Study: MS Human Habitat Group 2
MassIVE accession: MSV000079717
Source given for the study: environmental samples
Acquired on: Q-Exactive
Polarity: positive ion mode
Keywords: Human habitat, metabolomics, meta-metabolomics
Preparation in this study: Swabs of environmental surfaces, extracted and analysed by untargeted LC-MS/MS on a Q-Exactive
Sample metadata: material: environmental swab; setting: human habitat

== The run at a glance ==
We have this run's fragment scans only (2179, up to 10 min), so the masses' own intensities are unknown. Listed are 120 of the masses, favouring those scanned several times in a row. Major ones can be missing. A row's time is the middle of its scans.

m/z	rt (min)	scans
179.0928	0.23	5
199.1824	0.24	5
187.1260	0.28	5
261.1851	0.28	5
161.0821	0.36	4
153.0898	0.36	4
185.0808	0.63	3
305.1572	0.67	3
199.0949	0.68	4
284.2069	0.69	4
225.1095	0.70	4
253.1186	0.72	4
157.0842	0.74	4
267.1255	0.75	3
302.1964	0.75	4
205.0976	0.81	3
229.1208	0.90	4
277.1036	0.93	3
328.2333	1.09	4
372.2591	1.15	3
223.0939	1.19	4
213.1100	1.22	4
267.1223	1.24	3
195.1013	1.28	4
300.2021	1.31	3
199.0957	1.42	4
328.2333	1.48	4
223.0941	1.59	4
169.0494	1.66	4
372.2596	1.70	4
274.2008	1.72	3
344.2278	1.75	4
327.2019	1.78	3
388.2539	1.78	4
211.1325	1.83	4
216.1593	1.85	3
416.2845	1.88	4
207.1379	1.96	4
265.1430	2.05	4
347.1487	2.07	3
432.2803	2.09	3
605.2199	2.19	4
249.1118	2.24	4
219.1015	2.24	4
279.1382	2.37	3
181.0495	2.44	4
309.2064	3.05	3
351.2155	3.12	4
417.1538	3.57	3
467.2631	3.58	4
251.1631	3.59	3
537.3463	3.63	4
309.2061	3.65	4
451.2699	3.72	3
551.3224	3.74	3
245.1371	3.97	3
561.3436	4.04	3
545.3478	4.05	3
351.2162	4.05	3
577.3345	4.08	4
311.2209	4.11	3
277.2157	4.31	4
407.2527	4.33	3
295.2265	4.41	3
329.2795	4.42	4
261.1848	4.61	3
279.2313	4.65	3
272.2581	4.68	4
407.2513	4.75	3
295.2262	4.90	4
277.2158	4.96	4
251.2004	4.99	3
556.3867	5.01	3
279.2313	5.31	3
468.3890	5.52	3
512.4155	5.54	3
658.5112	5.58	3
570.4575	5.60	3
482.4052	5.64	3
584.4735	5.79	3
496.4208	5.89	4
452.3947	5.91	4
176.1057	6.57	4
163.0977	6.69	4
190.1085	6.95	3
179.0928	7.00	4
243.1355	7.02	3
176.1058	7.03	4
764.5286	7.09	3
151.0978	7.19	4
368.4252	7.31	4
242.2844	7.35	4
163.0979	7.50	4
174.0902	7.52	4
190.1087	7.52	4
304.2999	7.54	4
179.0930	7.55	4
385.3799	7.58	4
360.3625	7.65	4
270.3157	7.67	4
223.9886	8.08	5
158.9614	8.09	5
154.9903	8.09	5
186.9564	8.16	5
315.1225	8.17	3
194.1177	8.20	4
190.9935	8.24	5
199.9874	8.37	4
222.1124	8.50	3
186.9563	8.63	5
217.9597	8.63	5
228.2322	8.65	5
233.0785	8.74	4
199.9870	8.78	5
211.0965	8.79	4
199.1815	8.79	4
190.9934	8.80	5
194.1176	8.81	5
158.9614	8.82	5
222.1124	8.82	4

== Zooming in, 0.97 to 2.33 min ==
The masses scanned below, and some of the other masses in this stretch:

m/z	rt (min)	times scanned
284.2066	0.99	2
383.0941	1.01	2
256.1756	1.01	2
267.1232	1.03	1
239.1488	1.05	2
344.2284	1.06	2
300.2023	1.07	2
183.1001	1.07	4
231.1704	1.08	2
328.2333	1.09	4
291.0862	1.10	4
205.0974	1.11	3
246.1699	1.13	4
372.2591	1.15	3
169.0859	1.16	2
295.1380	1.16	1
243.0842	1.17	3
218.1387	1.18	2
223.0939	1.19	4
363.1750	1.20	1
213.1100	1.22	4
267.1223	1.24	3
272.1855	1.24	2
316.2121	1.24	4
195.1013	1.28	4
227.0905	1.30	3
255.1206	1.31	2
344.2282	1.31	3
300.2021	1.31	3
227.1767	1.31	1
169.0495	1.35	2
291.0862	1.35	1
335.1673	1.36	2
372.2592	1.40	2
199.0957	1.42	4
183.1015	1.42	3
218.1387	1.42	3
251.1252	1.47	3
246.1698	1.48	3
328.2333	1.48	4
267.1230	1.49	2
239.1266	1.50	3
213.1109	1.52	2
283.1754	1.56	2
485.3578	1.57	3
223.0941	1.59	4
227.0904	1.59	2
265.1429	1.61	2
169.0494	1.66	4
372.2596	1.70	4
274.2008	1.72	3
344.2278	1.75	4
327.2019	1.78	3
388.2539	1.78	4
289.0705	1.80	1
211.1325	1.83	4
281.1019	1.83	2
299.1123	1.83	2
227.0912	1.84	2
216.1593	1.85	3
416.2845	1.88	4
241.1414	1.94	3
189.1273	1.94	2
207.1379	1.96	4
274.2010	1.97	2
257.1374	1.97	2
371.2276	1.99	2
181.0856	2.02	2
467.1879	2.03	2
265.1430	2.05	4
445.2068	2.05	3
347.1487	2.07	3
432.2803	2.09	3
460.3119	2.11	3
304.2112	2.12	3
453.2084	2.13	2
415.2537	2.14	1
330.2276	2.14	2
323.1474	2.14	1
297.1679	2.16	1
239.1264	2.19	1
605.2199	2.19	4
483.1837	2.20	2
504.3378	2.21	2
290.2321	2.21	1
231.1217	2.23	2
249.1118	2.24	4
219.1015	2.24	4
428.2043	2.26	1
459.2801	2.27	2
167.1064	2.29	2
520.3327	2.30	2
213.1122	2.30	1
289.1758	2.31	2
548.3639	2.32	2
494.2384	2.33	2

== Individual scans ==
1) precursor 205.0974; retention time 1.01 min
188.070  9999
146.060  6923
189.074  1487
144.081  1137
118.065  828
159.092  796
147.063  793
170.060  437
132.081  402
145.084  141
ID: Level 2: Tryptophan | C11H12N2O2 | [M+H]+ | NC(Cc1c[nH]c2ccccc12)C(=O)O Ambiguous: O=C(O)CNCc1c[nH]c2ccccc12 fits too. Compound class: Organoheterocyclic compounds > Indoles and derivatives.
Peak assignments: 118.065 = C8H8N+ loss of C3H5NO2; 132.081 = C9H10N+ loss of C2H3NO2; 144.081 = C10H10N+ loss of CH3NO2; 146.060 = C9H8NO+ loss of C2H5NO; 159.092 = C10H11N2+ loss of CH2O2; 170.060 = C11H8NO+ loss of H2O + NH3; 188.070 = C11H10NO2+ loss of NH3

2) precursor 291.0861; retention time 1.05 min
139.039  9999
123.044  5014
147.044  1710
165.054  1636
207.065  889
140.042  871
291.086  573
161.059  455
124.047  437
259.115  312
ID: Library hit: epicatechin; C15H14O6; [M+H]+; Oc1cc(O)c2c(c1)OC(c1ccc(O)c(O)c1)C(O)C2. Ambiguous: 3`,4,4`,5,7-Pentahydroxyflavan (Oc1cc(O)c2c(c1)OC(c1ccc(O)c(O)c1)CC2O) fits too. Compound class: Flavonoids.
Peak assignments: 123.044 = C7H7O2+ loss of C8H8O4; 139.039 = C7H7O3+ loss of C8H8O3; 147.044 = C9H7O2+ loss of C6H8O4; 161.059 = C10H9O2+ loss of C5H6O4; 165.054 = C9H9O3+ loss of C6H6O3; 207.065 = C11H11O4+ loss of C4H4O2; 291.086 = C15H15O6+ (precursor)

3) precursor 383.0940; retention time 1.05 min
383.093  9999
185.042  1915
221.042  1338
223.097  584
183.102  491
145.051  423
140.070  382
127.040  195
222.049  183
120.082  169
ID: The ion is C15H20NaO10+.
Peak assignments: 183.102 = C10H15O3+ loss of C5H5NaO7; 185.042 = C6H10NaO5+ loss of C9H10O5; 221.042 = C9H10NaO5+ loss of C6H10O5; 223.097 = C12H15O4+ loss of C3H5NaO6; 383.093 = C15H20NaO10+ (precursor)

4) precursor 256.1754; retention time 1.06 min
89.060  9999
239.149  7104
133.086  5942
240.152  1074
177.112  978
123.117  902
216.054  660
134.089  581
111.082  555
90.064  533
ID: Likely pentaethylene glycol, OCCOCCOCCOCCOCCO (C10H22O6, [M+NH4]+). Likely class: Organooxygen compounds.
Candidates for C10H22O6 [M+NH4]+, with the chance of each: pentaethylene glycol, OCCOCCOCCOCCOCCO 0.87; other 0.13
Peak assignments: 89.060 = C4H9O2+ (piece *CCOCCO); 123.117 = C9H15+; 133.086 = C6H13O3+ (piece *CCOCCOCCO); 177.112 = C8H17O4+ (piece *CCOCCOCCOCCO); 239.149 = C10H23O6+ loss of NH3

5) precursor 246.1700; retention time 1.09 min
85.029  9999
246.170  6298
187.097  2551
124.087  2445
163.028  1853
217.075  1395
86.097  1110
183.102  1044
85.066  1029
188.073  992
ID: The ion is C12H24NO4+.
Peak assignments: 85.029 = C4H5O2+ loss of C8H19NO2; 86.097 = C5H12N+ loss of C7H12O4; 183.102 = C10H15O3+; 187.097 = C9H15O4+ loss of C3H9N; 246.170 = C12H24NO4+ (precursor)

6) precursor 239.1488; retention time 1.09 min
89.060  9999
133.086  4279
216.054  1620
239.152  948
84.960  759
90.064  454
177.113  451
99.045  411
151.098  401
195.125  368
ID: Appears at about the same time as scan 4, and the two masses fit one molecule, C10H22O6, as [M+NH4]+ there and [M+H]+ here. So this ion is probably C10H23O6+.
Peak assignments: 89.060 = C4H9O2+ loss of C6H14O4; 99.045 = C5H7O2+; 133.086 = C6H13O3+ loss of C4H10O3; 177.113 = C8H17O4+ loss of C2H6O2

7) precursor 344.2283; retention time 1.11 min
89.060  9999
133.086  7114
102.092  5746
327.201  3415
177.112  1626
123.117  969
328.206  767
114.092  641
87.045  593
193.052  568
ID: The ion is C14H34NO8+. Likely class: Organooxygen compounds.
Peak assignments: 89.060 = C4H9O2+; 123.117 = C9H15+; 133.086 = C6H13O3+; 177.112 = C8H17O4+; 327.201 = C14H31O8+ loss of NH3

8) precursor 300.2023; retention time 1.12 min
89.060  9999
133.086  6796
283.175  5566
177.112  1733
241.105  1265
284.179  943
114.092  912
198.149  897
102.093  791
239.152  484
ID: Best structure, with high confidence: Hexaethylene glycol, OCCOCCOCCOCCOCCOCCO (C12H26O7, [M+NH4]+). Likely class: Organooxygen compounds.
Candidates for C12H26O7 [M+NH4]+, with the chance of each: Hexaethylene glycol, OCCOCCOCCOCCOCCOCCO 0.91; other 0.09
Peak assignments: 89.060 = C4H9O2+ (piece *CCOCCO); 133.086 = C6H13O3+ (piece *CCOCCOCCO); 198.149 = C11H20NO2+; 283.175 = C12H27O7+ loss of NH3

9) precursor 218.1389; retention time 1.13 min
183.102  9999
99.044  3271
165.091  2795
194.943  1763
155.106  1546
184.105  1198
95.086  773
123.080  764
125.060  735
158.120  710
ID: Ion C10H20NO4+, likely [M+NH4]+ of C10H16O4; structure open.
Candidates for C10H16O4 [M+NH4]+, with the chance of each: 6,9-dioxo-decanoic acid, CC(=O)CCC(=O)CCCCC(=O)O 0.17; other 0.83
Peak assignments: 95.086 = C7H11+ loss of C3H9NO4; 99.044 = C5H7O2+ loss of C5H13NO2; 125.060 = C7H9O2+; 155.106 = C9H15O2+ loss of CH5NO2; 165.091 = C10H13O2+ loss of 2 H2O + NH3; 183.102 = C10H15O3+ loss of H2O + NH3

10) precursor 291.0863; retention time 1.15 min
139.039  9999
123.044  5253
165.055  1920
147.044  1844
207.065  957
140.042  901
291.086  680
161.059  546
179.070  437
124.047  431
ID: Neutral formula C15H14O6 ([M+H]+); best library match epicatechin, SMILES Oc1cc(O)c2c(c1)OC(c1ccc(O)c(O)c1)C(O)C2. The isomer 3`,4,4`,5,7-Pentahydroxyflavan (Oc1cc(O)c2c(c1)OC(c1ccc(O)c(O)c1)CC2O) fits about as well. (Phenylpropanoids and polyketides > Flavonoids).
Peak assignments: 123.044 = C7H7O2+ loss of C8H8O4; 139.039 = C7H7O3+ loss of C8H8O3; 147.044 = C9H7O2+ loss of C6H8O4; 161.059 = C10H9O2+ loss of C5H6O4; 165.055 = C9H9O3+ loss of C6H6O3; 179.070 = C10H11O3+ loss of C5H4O3; 207.065 = C11H11O4+ loss of C4H4O2; 291.086 = C15H15O6+ (precursor)

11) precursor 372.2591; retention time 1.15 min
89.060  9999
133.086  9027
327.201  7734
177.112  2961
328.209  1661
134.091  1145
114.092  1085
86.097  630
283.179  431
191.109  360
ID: Ion C16H38NO8+, likely [M+NH4]+ of C16H34O8; structure open. Likely class: Organooxygen compounds.
Peak assignments: 89.060 = C4H9O2+; 133.086 = C6H13O3+; 177.112 = C8H17O4+; 327.201 = C14H31O8+ loss of C2H7N

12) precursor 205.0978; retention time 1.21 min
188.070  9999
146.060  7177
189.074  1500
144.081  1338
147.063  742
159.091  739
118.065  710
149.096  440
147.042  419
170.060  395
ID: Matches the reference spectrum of Tryptophan. Formula C11H12N2O2, ion [M+H]+, structure c1cccc2[nH]cc(CC(N)C(=O)O)c12. Ambiguous: O=C(O)CNCc1c[nH]c2ccccc12 fits too. Belongs to Organoheterocyclic compounds > Indoles and derivatives.
Peak assignments: 118.065 = C8H8N+ loss of C3H5NO2; 144.081 = C10H10N+ loss of CH3NO2; 146.060 = C9H8NO+ loss of C2H5NO; 159.091 = C10H11N2+ loss of CH2O2; 170.060 = C11H8NO+ loss of H2O + NH3; 188.070 = C11H10NO2+ loss of NH3

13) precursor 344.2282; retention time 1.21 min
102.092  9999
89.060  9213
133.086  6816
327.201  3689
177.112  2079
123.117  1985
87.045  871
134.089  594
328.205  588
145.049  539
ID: The ion is C14H34NO8+. Likely class: Organooxygen compounds.
Peak assignments: 87.045 = C4H7O2+; 89.060 = C4H9O2+; 123.117 = C9H15+; 133.086 = C6H13O3+; 145.049 = C6H9O4+; 177.112 = C8H17O4+; 327.201 = C14H31O8+ loss of NH3

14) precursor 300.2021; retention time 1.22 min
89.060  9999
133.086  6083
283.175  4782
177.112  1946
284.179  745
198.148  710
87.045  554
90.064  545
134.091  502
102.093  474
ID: Best structure, with high confidence: Hexaethylene glycol, OCCOCCOCCOCCOCCOCCO (C12H26O7, [M+NH4]+). Likely class: Organooxygen compounds.
Candidates for C12H26O7 [M+NH4]+, with the chance of each: Hexaethylene glycol, OCCOCCOCCOCCOCCOCCO 0.92; other 0.08
Peak assignments: 89.060 = C4H9O2+ (piece *CCOCCO); 133.086 = C6H13O3+ (piece *CCOCCOCCO); 198.148 = C11H20NO2+; 283.175 = C12H27O7+ loss of NH3

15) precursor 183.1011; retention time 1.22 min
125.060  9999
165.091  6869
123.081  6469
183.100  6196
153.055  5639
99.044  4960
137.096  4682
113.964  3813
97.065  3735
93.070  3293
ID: The ion is C10H15O3+.
Peak assignments: 93.070 = C7H9+ loss of C3H6O3; 97.065 = C6H9O+ loss of C4H6O2; 99.044 = C5H7O2+ loss of C5H8O; 125.060 = C7H9O2+ loss of C3H6O; 137.096 = C9H13O+ loss of CH2O2; 153.055 = C8H9O3+ loss of C2H6; 165.091 = C10H13O2+ loss of H2O; 183.100 = C10H15O3+ (precursor)

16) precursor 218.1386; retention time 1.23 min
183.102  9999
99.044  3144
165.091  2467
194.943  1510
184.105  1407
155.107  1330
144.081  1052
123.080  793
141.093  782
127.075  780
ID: Ion C10H20NO4+, likely [M+NH4]+ of C10H16O4; structure open.
Candidates for C10H16O4 [M+NH4]+, with the chance of each: 6,9-dioxo-decanoic acid, CC(=O)CCC(=O)CCCCC(=O)O 0.17; other 0.83
Peak assignments: 99.044 = C5H7O2+ loss of C5H13NO2; 127.075 = C7H11O2+ loss of C3H9NO2; 155.107 = C9H15O2+ loss of CH5NO2; 165.091 = C10H13O2+ loss of 2 H2O + NH3; 183.102 = C10H15O3+ loss of H2O + NH3

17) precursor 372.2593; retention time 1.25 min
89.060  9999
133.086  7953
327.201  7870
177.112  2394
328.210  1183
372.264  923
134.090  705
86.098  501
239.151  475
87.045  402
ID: Ion C16H38NO8+, likely [M+NH4]+ of C16H34O8; structure open. Likely class: Organooxygen compounds.
Candidates for C16H34O8 [M+NH4]+, with the chance of each: CCOCCOCCOCCOCCOCCOCCOCCO 0.20; other 0.80
Peak assignments: 89.060 = C4H9O2+; 133.086 = C6H13O3+; 177.112 = C8H17O4+; 327.201 = C14H31O8+ loss of C2H7N

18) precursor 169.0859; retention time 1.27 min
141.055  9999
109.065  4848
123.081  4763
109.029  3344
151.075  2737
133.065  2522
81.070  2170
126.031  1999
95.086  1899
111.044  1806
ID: The ion is C9H13O3+.
Peak assignments: 81.070 = C6H9+ loss of C3H4O3; 95.086 = C7H11+ loss of C2H2O3; 109.029 = C6H5O2+ loss of C3H8O; 109.065 = C7H9O+ loss of C2H4O2; 111.044 = C6H7O2+ loss of C3H6O; 126.031 = C6H6O3+•; 133.065 = C9H9O+ loss of 2 H2O; 141.055 = C7H9O3+ loss of C2H4; 151.075 = C9H11O2+ loss of H2O

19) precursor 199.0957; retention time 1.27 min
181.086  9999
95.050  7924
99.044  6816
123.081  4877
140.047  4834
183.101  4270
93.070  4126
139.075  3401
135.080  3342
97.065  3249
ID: Ion C10H15O4+, likely [M+H]+ of C10H14O4; structure open.
Peak assignments: 93.070 = C7H9+ loss of C3H6O4; 95.050 = C6H7O+ loss of C4H8O3; 97.065 = C6H9O+ loss of C4H6O3; 99.044 = C5H7O2+ loss of C5H8O2; 139.075 = C8H11O2+ loss of C2H4O2; 140.047 = C7H8O3+•; 181.086 = C10H13O3+ loss of H2O

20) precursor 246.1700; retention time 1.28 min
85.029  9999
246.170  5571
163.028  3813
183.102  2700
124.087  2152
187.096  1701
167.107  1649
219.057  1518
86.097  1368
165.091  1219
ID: The ion is C12H24NO4+.
Peak assignments: 85.029 = C4H5O2+ loss of C8H19NO2; 86.097 = C5H12N+ loss of C7H12O4; 165.091 = C10H13O2+; 167.107 = C10H15O2+; 183.102 = C10H15O3+; 187.096 = C9H15O4+ loss of C3H9N; 246.170 = C12H24NO4+ (precursor)

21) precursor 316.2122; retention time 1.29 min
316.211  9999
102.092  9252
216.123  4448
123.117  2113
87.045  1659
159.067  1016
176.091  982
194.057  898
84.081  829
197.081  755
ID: Ion C16H30NO5+, likely [M+H]+ of C16H29NO5; structure open.
Candidates for C16H29NO5 [M+H]+, with the chance of each: COC(=O)CCC(=O)OCCN1C(C)(C)CC(O)CC1(C)C 0.45; C=C(CC(=O)OC)OOCCN1C(C)(C)CC(O)CC1(C)C 0.05; other 0.50
Peak assignments: 84.081 = C5H10N+; 87.045 = C4H7O2+; 102.092 = C5H12NO+; 123.117 = C9H15+ loss of C7H15NO5; 176.091 = C7H14NO4+ loss of C9H16O; 216.123 = C10H18NO4+ loss of C6H12O; 316.211 = C16H30NO5+ (precursor)

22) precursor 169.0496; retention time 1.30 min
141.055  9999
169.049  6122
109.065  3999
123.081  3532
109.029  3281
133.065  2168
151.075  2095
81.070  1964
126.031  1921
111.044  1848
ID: Ion C8H9O4+, likely [M+H]+ of C8H8O4; structure open.
Candidates for C8H8O4 [M+H]+, with the chance of each: 2,6-Dimethoxyquinone, COC1=CC(=O)C=C(OC)C1=O 0.18; 2,5-Dimethoxy-1,4-benzoquinone, COC1=CC(=O)C(OC)=CC1=O 0.14; 4,5-dimethoxycyclohexa-3,5-diene-1,2-dione, COC1=CC(=O)C(=O)C=C1OC 0.05; 3,5-dimethoxycyclohexa-3,5-diene-1,2-dione, COC1=CC(=O)C(=O)C(OC)=C1 0.04; other 0.59
Peak assignments: 81.070 = C6H9+ loss of C2O4; 109.029 = C6H5O2+ loss of C2H4O2; 111.044 = C6H7O2+ loss of C2H2O2; 126.031 = C6H6O3+•; 141.055 = C7H9O3+ loss of CO; 169.049 = C8H9O4+ (precursor)

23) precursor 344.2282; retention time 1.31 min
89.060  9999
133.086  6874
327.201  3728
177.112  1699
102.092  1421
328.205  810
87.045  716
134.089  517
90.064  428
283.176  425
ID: Best structure, with high confidence: heptaethylene glycol, OCCOCCOCCOCCOCCOCCOCCO (C14H30O8, [M+NH4]+). Likely class: Organooxygen compounds.
Candidates for C14H30O8 [M+NH4]+, with the chance of each: heptaethylene glycol, OCCOCCOCCOCCOCCOCCOCCO 0.95; other 0.05
Peak assignments: 87.045 = C4H7O2+; 89.060 = C4H9O2+ (piece *CCOCCO); 133.086 = C6H13O3+ (piece *CCOCCOCCO); 177.112 = C8H17O4+ (piece *CCOCCOCCOCCO); 283.176 = C12H27O7+ (piece *OCCOCCOCCOCCOCCOCCO); 327.201 = C14H31O8+ loss of NH3

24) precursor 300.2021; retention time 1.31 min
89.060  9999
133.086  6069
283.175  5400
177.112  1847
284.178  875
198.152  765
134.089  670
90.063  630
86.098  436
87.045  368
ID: Best structure, with high confidence: Hexaethylene glycol, OCCOCCOCCOCCOCCOCCO (C12H26O7, [M+NH4]+). Likely class: Organooxygen compounds.
Candidates for C12H26O7 [M+NH4]+, with the chance of each: Hexaethylene glycol, OCCOCCOCCOCCOCCOCCO 0.92; other 0.08
Peak assignments: 89.060 = C4H9O2+ (piece *CCOCCO); 133.086 = C6H13O3+ (piece *CCOCCOCCO); 283.175 = C12H27O7+ loss of NH3

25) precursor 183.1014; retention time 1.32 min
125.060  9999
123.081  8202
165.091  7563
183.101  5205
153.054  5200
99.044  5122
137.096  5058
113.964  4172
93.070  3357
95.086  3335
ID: The ion is C10H15O3+.
Peak assignments: 93.070 = C7H9+ loss of C3H6O3; 95.086 = C7H11+ loss of C3H4O3; 99.044 = C5H7O2+ loss of C5H8O; 125.060 = C7H9O2+ loss of C3H6O; 137.096 = C9H13O+ loss of CH2O2; 153.054 = C8H9O3+ loss of C2H6; 165.091 = C10H13O2+ loss of H2O; 183.101 = C10H15O3+ (precursor)

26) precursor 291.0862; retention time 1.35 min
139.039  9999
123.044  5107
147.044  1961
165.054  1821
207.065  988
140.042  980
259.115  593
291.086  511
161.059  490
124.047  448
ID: Putatively epicatechin (C15H14O6, [M+H]+): Oc1cc(O)c2c(c1)OC(c1ccc(O)c(O)c1)C(O)C2 The isomer 3`,4,4`,5,7-Pentahydroxyflavan (Oc1cc(O)c2c(c1)OC(c1ccc(O)c(O)c1)CC2O) fits about as well. Class: Phenylpropanoids and polyketides / Flavonoids.
Peak assignments: 123.044 = C7H7O2+ loss of C8H8O4; 139.039 = C7H7O3+ loss of C8H8O3; 147.044 = C9H7O2+ loss of C6H8O4; 161.059 = C10H9O2+ loss of C5H6O4; 165.054 = C9H9O3+ loss of C6H6O3; 207.065 = C11H11O4+ loss of C4H4O2; 291.086 = C15H15O6+ (precursor)

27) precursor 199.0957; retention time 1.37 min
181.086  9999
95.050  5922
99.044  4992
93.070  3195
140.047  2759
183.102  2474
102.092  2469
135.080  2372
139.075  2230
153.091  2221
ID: Ion C10H15O4+, likely [M+H]+ of C10H14O4; structure open.
Peak assignments: 93.070 = C7H9+ loss of C3H6O4; 95.050 = C6H7O+ loss of C4H8O3; 99.044 = C5H7O2+ loss of C5H8O2; 139.075 = C8H11O2+ loss of C2H4O2; 140.047 = C7H8O3+•; 153.091 = C9H13O2+ loss of CH2O2; 181.086 = C10H13O3+ loss of H2O

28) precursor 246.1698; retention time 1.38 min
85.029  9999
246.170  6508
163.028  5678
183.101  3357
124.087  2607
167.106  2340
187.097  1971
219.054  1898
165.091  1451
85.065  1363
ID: The ion is C12H24NO4+.
Peak assignments: 85.029 = C4H5O2+ loss of C8H19NO2; 85.065 = C5H9O+ loss of C7H15NO3; 165.091 = C10H13O2+; 167.106 = C10H15O2+; 183.101 = C10H15O3+; 187.097 = C9H15O4+ loss of C3H9N; 246.170 = C12H24NO4+ (precursor)

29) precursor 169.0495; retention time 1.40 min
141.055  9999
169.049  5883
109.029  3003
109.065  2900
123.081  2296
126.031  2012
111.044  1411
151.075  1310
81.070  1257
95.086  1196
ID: The ion is C8H9O4+.
Peak assignments: 81.070 = C6H9+ loss of C2O4; 109.029 = C6H5O2+ loss of C2H4O2; 111.044 = C6H7O2+ loss of C2H2O2; 126.031 = C6H6O3+•; 141.055 = C7H9O3+ loss of CO; 169.049 = C8H9O4+ (precursor)

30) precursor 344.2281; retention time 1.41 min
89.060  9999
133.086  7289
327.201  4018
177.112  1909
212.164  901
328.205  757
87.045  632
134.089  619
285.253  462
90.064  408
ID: Best structure, with high confidence: heptaethylene glycol, OCCOCCOCCOCCOCCOCCOCCO (C14H30O8, [M+NH4]+). Likely class: Organooxygen compounds.
Candidates for C14H30O8 [M+NH4]+, with the chance of each: heptaethylene glycol, OCCOCCOCCOCCOCCOCCOCCO 0.95; other 0.05
Peak assignments: 87.045 = C4H7O2+; 89.060 = C4H9O2+ (piece *CCOCCO); 133.086 = C6H13O3+ (piece *CCOCCOCCO); 177.112 = C8H17O4+ (piece *CCOCCOCCOCCO); 212.164 = C12H22NO2+; 327.201 = C14H31O8+ loss of NH3

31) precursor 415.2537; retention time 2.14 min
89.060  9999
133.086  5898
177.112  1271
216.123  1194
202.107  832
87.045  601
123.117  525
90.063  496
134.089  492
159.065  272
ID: Tentative: Nonaethylene glycol (C18H38O10, [M+H]+), OCCOCCOCCOCCOCCOCCOCCOCCOCCO, or a close isomer. (Organic oxygen compounds / Organooxygen compounds).
Peak assignments: 87.045 = C4H7O2+; 89.060 = C4H9O2+; 133.086 = C6H13O3+; 177.112 = C8H17O4+

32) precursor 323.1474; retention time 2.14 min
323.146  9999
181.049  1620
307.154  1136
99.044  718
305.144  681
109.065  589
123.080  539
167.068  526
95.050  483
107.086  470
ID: Fragments with one fitting formula: 109.065 C7H9O+, 107.086 C8H11+, 99.044 C5H7O2+, 95.050 C6H7O+.

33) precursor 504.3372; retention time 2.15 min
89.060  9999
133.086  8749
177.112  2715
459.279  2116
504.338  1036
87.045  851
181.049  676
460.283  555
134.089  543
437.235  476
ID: Tentatively CCOCCOCCOCCOCCOCCOCCOCCOCCOCCOCCO (C22H46O11, [M+NH4]+). Likely class: Organooxygen compounds.
Candidates for C22H46O11 [M+NH4]+, with the chance of each: CCOCCOCCOCCOCCOCCOCCOCCOCCOCCOCCO 0.63; OCCOCCOCCOCCOCCCCOCCOCCOCCOCCOCCO 0.03; other 0.34
Peak assignments: 87.045 = C4H7O2+; 89.060 = C4H9O2+; 133.086 = C6H13O3+; 177.112 = C8H17O4+; 181.049 = C9H9O4+; 459.279 = C20H43O11+ loss of C2H7N; 504.338 = C22H50NO11+ (precursor)

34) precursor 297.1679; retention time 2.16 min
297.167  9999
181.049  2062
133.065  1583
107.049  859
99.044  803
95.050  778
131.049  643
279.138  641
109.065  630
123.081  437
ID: Fragments with one fitting formula: 109.065 C7H9O+, 99.044 C5H7O2+, 95.050 C6H7O+.

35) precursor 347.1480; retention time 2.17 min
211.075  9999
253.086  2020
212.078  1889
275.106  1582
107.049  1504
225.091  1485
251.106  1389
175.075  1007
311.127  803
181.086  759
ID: Tentatively Oc1ccc2cc1-c1cc(ccc1O)CC(O)C(O)CC(O)C(O)C2 or a related isomer (C19H22O6, [M+H]+).
Candidates for C19H22O6 [M+H]+, with the chance of each: Oc1ccc2cc1-c1cc(ccc1O)CC(O)C(O)CC(O)C(O)C2 0.35; Oc1ccc2cc1-c1cc(ccc1O)CC(O)C(O)C(O)CC(O)C2 0.11; other 0.54
Peak assignments: 107.049 = C7H7O+; 175.075 = C11H11O2+ loss of C8H12O4; 181.086 = C10H13O3+ loss of C9H10O3; 211.075 = C14H11O2+ loss of C5H12O4; 225.091 = C15H13O2+ loss of C4H10O4; 251.106 = C17H15O2+; 253.086 = C16H13O3+; 275.106 = C19H15O2+; 311.127 = C19H19O4+ loss of 2 H2O

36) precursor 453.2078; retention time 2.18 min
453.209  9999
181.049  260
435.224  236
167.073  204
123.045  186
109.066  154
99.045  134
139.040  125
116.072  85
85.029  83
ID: Comes out with scan 31, and together they fit one molecule, C18H38O10, as [M+H]+ there and [M+K]+ here. From this scan alone: No annotation.

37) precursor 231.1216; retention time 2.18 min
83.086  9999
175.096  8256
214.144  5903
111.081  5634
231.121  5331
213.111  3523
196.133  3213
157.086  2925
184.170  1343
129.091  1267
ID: Ion C11H19O5+, likely [M+H]+ of C11H18O5; structure open. This scan alone may not settle the call.
Candidates for C11H18O5 [M+H]+, with the chance of each: 8-(oxiran-2-ylmethoxy)-8-oxooctanoic acid, O=C(O)CCCCCCC(=O)OCC1CO1 0.17; other 0.83
Peak assignments: 83.086 = C6H11+ loss of C5H8O5; 111.081 = C7H11O+ loss of C4H8O4; 129.091 = C7H13O2+ loss of C4H6O3; 157.086 = C8H13O3+ loss of C3H6O2; 175.096 = C8H15O4+ loss of C3H4O; 231.121 = C11H19O5+ (precursor)

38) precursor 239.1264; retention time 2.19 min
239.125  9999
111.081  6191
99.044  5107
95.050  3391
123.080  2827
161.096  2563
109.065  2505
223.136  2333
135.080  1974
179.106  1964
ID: Neutral losses: C2H4O2 to 179.106. Fragments with one fitting formula: 111.081 C7H11O+, 109.065 C7H9O+, 99.044 C5H7O2+, 95.050 C6H7O+.

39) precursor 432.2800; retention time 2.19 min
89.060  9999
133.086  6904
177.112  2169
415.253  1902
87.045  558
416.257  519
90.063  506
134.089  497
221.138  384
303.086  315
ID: Appears at about the same time as scan 31, and the two masses fit one molecule, C18H38O10, as [M+H]+ there and [M+NH4]+ here. Likely Nonaethylene glycol, OCCOCCOCCOCCOCCOCCOCCOCCOCCO (C18H38O10, [M+NH4]+). Likely class: Organooxygen compounds.
Candidates for C18H38O10 [M+NH4]+, with the chance of each: Nonaethylene glycol, OCCOCCOCCOCCOCCOCCOCCOCCOCCO 0.87; other 0.13
Peak assignments: 87.045 = C4H7O2+; 89.060 = C4H9O2+ (piece *CCOCCO); 133.086 = C6H13O3+ (piece *CCOCCOCCO); 177.112 = C8H17O4+ (piece *CCOCCOCCOCCO); 415.253 = C18H39O10+ loss of NH3

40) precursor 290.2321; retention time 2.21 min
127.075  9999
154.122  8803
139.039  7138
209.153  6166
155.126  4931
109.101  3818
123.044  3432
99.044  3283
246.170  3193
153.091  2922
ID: Best ion formula, uncertain: C15H32NO4+. This spectrum alone may not be enough to confirm it.
Peak assignments: 99.044 = C5H7O2+; 109.101 = C8H13+; 123.044 = C7H7O2+; 127.075 = C7H11O2+; 153.091 = C9H13O2+; 154.122 = C9H16NO+; 209.153 = C13H21O2+; 246.170 = C12H24NO4+ loss of C3H8

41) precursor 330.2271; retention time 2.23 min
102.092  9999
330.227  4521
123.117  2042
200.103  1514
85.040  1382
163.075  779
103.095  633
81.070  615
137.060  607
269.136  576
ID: Ion C17H32NO5+, likely [M+H]+ of C17H31NO5; structure open. Likely class: Fatty Acyls. This scan alone may not settle the call.
Candidates for C17H31NO5 [M+H]+, with the chance of each: CCOC(=O)CCC(=O)OC1CC(C)(C)N(CCO)C(C)(C)C1 (in silico) 0.16; CCOC(=O)CCC(=O)OC(C)N1C(C)(C)CC(O)CC1(C)C 0.03; other 0.81
Peak assignments: 81.070 = C6H9+; 102.092 = C5H12NO+; 123.117 = C9H15+; 137.060 = C8H9O2+; 163.075 = C10H11O2+; 330.227 = C17H32NO5+ (precursor)

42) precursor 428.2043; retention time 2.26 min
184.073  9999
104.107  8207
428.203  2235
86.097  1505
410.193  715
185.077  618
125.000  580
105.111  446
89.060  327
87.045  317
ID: Likely the lipid LPC 9:1;O2 (C17H34NO9P, [M+H]+).
Peak assignments: 86.097 = C5H12N+; 104.107 = C5H14NO+; 125.000 = C2H6O4P+; 184.073 = C5H15NO4P+; 410.193 = C17H33NO8P+ loss of H2O; 428.203 = C17H35NO9P+ (precursor)

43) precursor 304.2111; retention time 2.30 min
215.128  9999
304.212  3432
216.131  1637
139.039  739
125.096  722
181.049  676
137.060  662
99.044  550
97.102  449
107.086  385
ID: Ion C15H30NO5+, likely [M]+ of C15H30NO5; structure open.
Candidates for C15H30NO5 [M]+, with the chance of each: C[N+](C)(CCO)CCOC(=O)CCCCCCCC(=O)O (in silico) 0.18; other 0.82
Peak assignments: 97.102 = C7H13+; 99.044 = C5H7O2+; 137.060 = C8H9O2+; 139.039 = C7H7O3+; 215.128 = C11H19O4+ loss of C4H11NO; 304.212 = C15H30NO5+ (precursor)

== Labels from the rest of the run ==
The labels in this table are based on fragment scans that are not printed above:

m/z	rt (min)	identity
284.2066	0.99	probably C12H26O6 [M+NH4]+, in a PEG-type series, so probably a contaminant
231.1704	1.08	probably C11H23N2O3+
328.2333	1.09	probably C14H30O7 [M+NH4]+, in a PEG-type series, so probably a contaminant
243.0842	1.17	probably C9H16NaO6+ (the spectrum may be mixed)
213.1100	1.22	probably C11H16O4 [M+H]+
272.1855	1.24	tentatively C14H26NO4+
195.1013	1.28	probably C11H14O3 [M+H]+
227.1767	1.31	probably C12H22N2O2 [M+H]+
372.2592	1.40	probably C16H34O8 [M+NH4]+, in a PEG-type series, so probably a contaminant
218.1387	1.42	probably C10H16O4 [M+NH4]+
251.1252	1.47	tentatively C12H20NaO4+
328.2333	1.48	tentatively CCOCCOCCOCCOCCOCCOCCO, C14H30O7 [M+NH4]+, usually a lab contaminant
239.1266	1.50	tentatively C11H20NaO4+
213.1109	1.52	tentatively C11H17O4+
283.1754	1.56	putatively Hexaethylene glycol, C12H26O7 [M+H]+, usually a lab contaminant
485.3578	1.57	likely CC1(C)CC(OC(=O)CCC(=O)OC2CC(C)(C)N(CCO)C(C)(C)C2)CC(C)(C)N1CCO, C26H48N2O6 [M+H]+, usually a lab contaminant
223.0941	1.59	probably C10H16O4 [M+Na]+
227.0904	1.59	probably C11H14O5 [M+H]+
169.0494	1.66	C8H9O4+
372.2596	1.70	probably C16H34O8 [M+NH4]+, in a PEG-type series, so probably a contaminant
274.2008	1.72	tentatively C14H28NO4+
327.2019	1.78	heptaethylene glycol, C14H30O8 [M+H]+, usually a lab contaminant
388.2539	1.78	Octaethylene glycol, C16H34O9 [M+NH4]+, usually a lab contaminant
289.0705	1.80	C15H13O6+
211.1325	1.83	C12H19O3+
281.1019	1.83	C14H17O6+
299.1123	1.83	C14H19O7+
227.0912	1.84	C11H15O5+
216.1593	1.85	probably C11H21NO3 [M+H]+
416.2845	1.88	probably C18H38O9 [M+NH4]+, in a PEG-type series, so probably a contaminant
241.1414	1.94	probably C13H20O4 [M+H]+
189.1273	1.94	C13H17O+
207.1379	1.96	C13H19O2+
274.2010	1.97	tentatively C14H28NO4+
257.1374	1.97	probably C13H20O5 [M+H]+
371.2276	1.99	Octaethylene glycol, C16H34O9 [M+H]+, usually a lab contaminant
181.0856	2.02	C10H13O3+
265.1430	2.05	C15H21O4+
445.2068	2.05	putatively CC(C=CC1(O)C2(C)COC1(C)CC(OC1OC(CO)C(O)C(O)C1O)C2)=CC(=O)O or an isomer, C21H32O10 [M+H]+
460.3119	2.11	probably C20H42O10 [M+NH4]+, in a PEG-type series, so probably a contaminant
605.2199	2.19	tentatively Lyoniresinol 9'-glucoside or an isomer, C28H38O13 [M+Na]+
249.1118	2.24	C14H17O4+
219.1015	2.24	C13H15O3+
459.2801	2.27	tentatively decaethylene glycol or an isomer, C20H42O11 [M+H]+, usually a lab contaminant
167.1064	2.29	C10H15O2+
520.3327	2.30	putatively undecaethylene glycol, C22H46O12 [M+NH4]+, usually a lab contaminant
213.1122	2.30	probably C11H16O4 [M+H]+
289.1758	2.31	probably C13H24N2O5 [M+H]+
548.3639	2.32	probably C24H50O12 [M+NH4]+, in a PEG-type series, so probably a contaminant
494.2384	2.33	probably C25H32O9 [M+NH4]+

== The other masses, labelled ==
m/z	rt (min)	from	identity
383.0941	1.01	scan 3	C15H20NaO10+
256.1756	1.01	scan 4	likely pentaethylene glycol, C10H22O6 [M+NH4]+, usually a lab contaminant
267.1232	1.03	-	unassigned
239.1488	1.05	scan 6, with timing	probably [M+H]+ of the molecule that gives 256.1756 (likely pentaethylene glycol), usually a lab contaminant
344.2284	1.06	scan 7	C14H34NO8+, in a PEG-type series, so probably a contaminant
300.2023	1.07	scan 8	Hexaethylene glycol, C12H26O7 [M+NH4]+, usually a lab contaminant
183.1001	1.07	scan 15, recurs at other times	C10H15O3+ (perhaps background, or a peak's tail)
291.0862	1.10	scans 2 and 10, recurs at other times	putatively epicatechin or an isomer, C15H14O6 [M+H]+ (perhaps background, or a peak's tail)
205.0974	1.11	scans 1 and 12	putatively Tryptophan or an isomer, C11H12N2O2 [M+H]+
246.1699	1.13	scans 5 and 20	C12H24NO4+
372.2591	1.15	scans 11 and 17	probably C16H34O8 [M+NH4]+, in a PEG-type series, so probably a contaminant
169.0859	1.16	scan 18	C9H13O3+
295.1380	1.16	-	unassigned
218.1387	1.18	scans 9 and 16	probably C10H16O4 [M+NH4]+
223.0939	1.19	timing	probably [M+Na]+ of the molecule that gives 218.1387 (C10H16O4)
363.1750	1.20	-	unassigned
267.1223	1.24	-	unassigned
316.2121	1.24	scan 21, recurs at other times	probably C16H29NO5 [M+H]+ (perhaps background, or a peak's tail)
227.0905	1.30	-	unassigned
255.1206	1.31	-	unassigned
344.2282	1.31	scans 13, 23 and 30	heptaethylene glycol, C14H30O8 [M+NH4]+, usually a lab contaminant
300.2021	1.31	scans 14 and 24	Hexaethylene glycol, C12H26O7 [M+NH4]+, usually a lab contaminant
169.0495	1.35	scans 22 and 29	probably C8H8O4 [M+H]+
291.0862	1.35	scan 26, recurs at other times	putatively epicatechin or an isomer, C15H14O6 [M+H]+ (perhaps background, or a peak's tail)
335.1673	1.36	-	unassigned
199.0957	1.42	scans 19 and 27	probably C10H14O4 [M+H]+
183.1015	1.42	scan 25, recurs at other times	C10H15O3+ (perhaps background, or a peak's tail)
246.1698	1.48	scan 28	C12H24NO4+
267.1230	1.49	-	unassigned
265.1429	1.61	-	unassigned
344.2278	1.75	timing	probably [M+NH4]+ of the molecule that gives 327.2019 (heptaethylene glycol), usually a lab contaminant
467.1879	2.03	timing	probably [M+Na]+ of the molecule that gives 445.2068 (C21H32O10)
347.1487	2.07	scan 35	tentatively Oc1ccc2cc1-c1cc(ccc1O)CC(O)C(O)CC(O)C(O)C2 or an isomer, C19H22O6 [M+H]+
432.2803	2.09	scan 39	likely Nonaethylene glycol, C18H38O10 [M+NH4]+, usually a lab contaminant
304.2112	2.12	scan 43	probably C15H30NO5 [M]+
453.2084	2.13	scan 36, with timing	probably [M+K]+ of the molecule that gives 432.2803 (likely Nonaethylene glycol), usually a lab contaminant
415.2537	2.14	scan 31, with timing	probably [M+H]+ of the molecule that gives 432.2803 (likely Nonaethylene glycol), usually a lab contaminant
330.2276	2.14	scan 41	probably C17H31NO5 [M+H]+
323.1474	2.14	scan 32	unassigned
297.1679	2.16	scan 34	unassigned
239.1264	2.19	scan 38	unassigned
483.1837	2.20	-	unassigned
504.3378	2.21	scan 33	tentatively CCOCCOCCOCCOCCOCCOCCOCCOCCOCCOCCO, C22H46O11 [M+NH4]+, usually a lab contaminant
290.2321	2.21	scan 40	tentatively C15H32NO4+
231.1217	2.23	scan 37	probably C11H18O5 [M+H]+
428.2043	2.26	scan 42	likely LPC 9:1;O2, C17H34NO9P [M+H]+

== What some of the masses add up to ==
- At 1.01 min, 2 masses probably come from one molecule, likely pentaethylene glycol (C10H22O6), usually a lab contaminant: 256.1756 [M+NH4]+ and 239.1488 [M+H]+.
- At 1.18 min, 2 masses probably come from one molecule, C10H16O4: 218.1387 [M+NH4]+ and 223.0939 [M+Na]+.
- At 1.78 min, 2 masses probably come from one molecule, heptaethylene glycol (C14H30O8), usually a lab contaminant: 327.2019 [M+H]+ and 344.2278 [M+NH4]+.
- At 2.05 min, 2 masses probably come from one molecule, putatively CC(C=CC1(O)C2(C)COC1(C)CC(OC1OC(CO)C(O)C(O)C1O)C2)=CC(=O)O or an isomer (C21H32O10): 445.2068 [M+H]+ and 467.1879 [M+Na]+.
- At 2.09 min, 3 masses probably come from one molecule, likely Nonaethylene glycol (C18H38O10), usually a lab contaminant: 432.2803 [M+NH4]+, 415.2537 [M+H]+ and 453.2084 [M+K]+.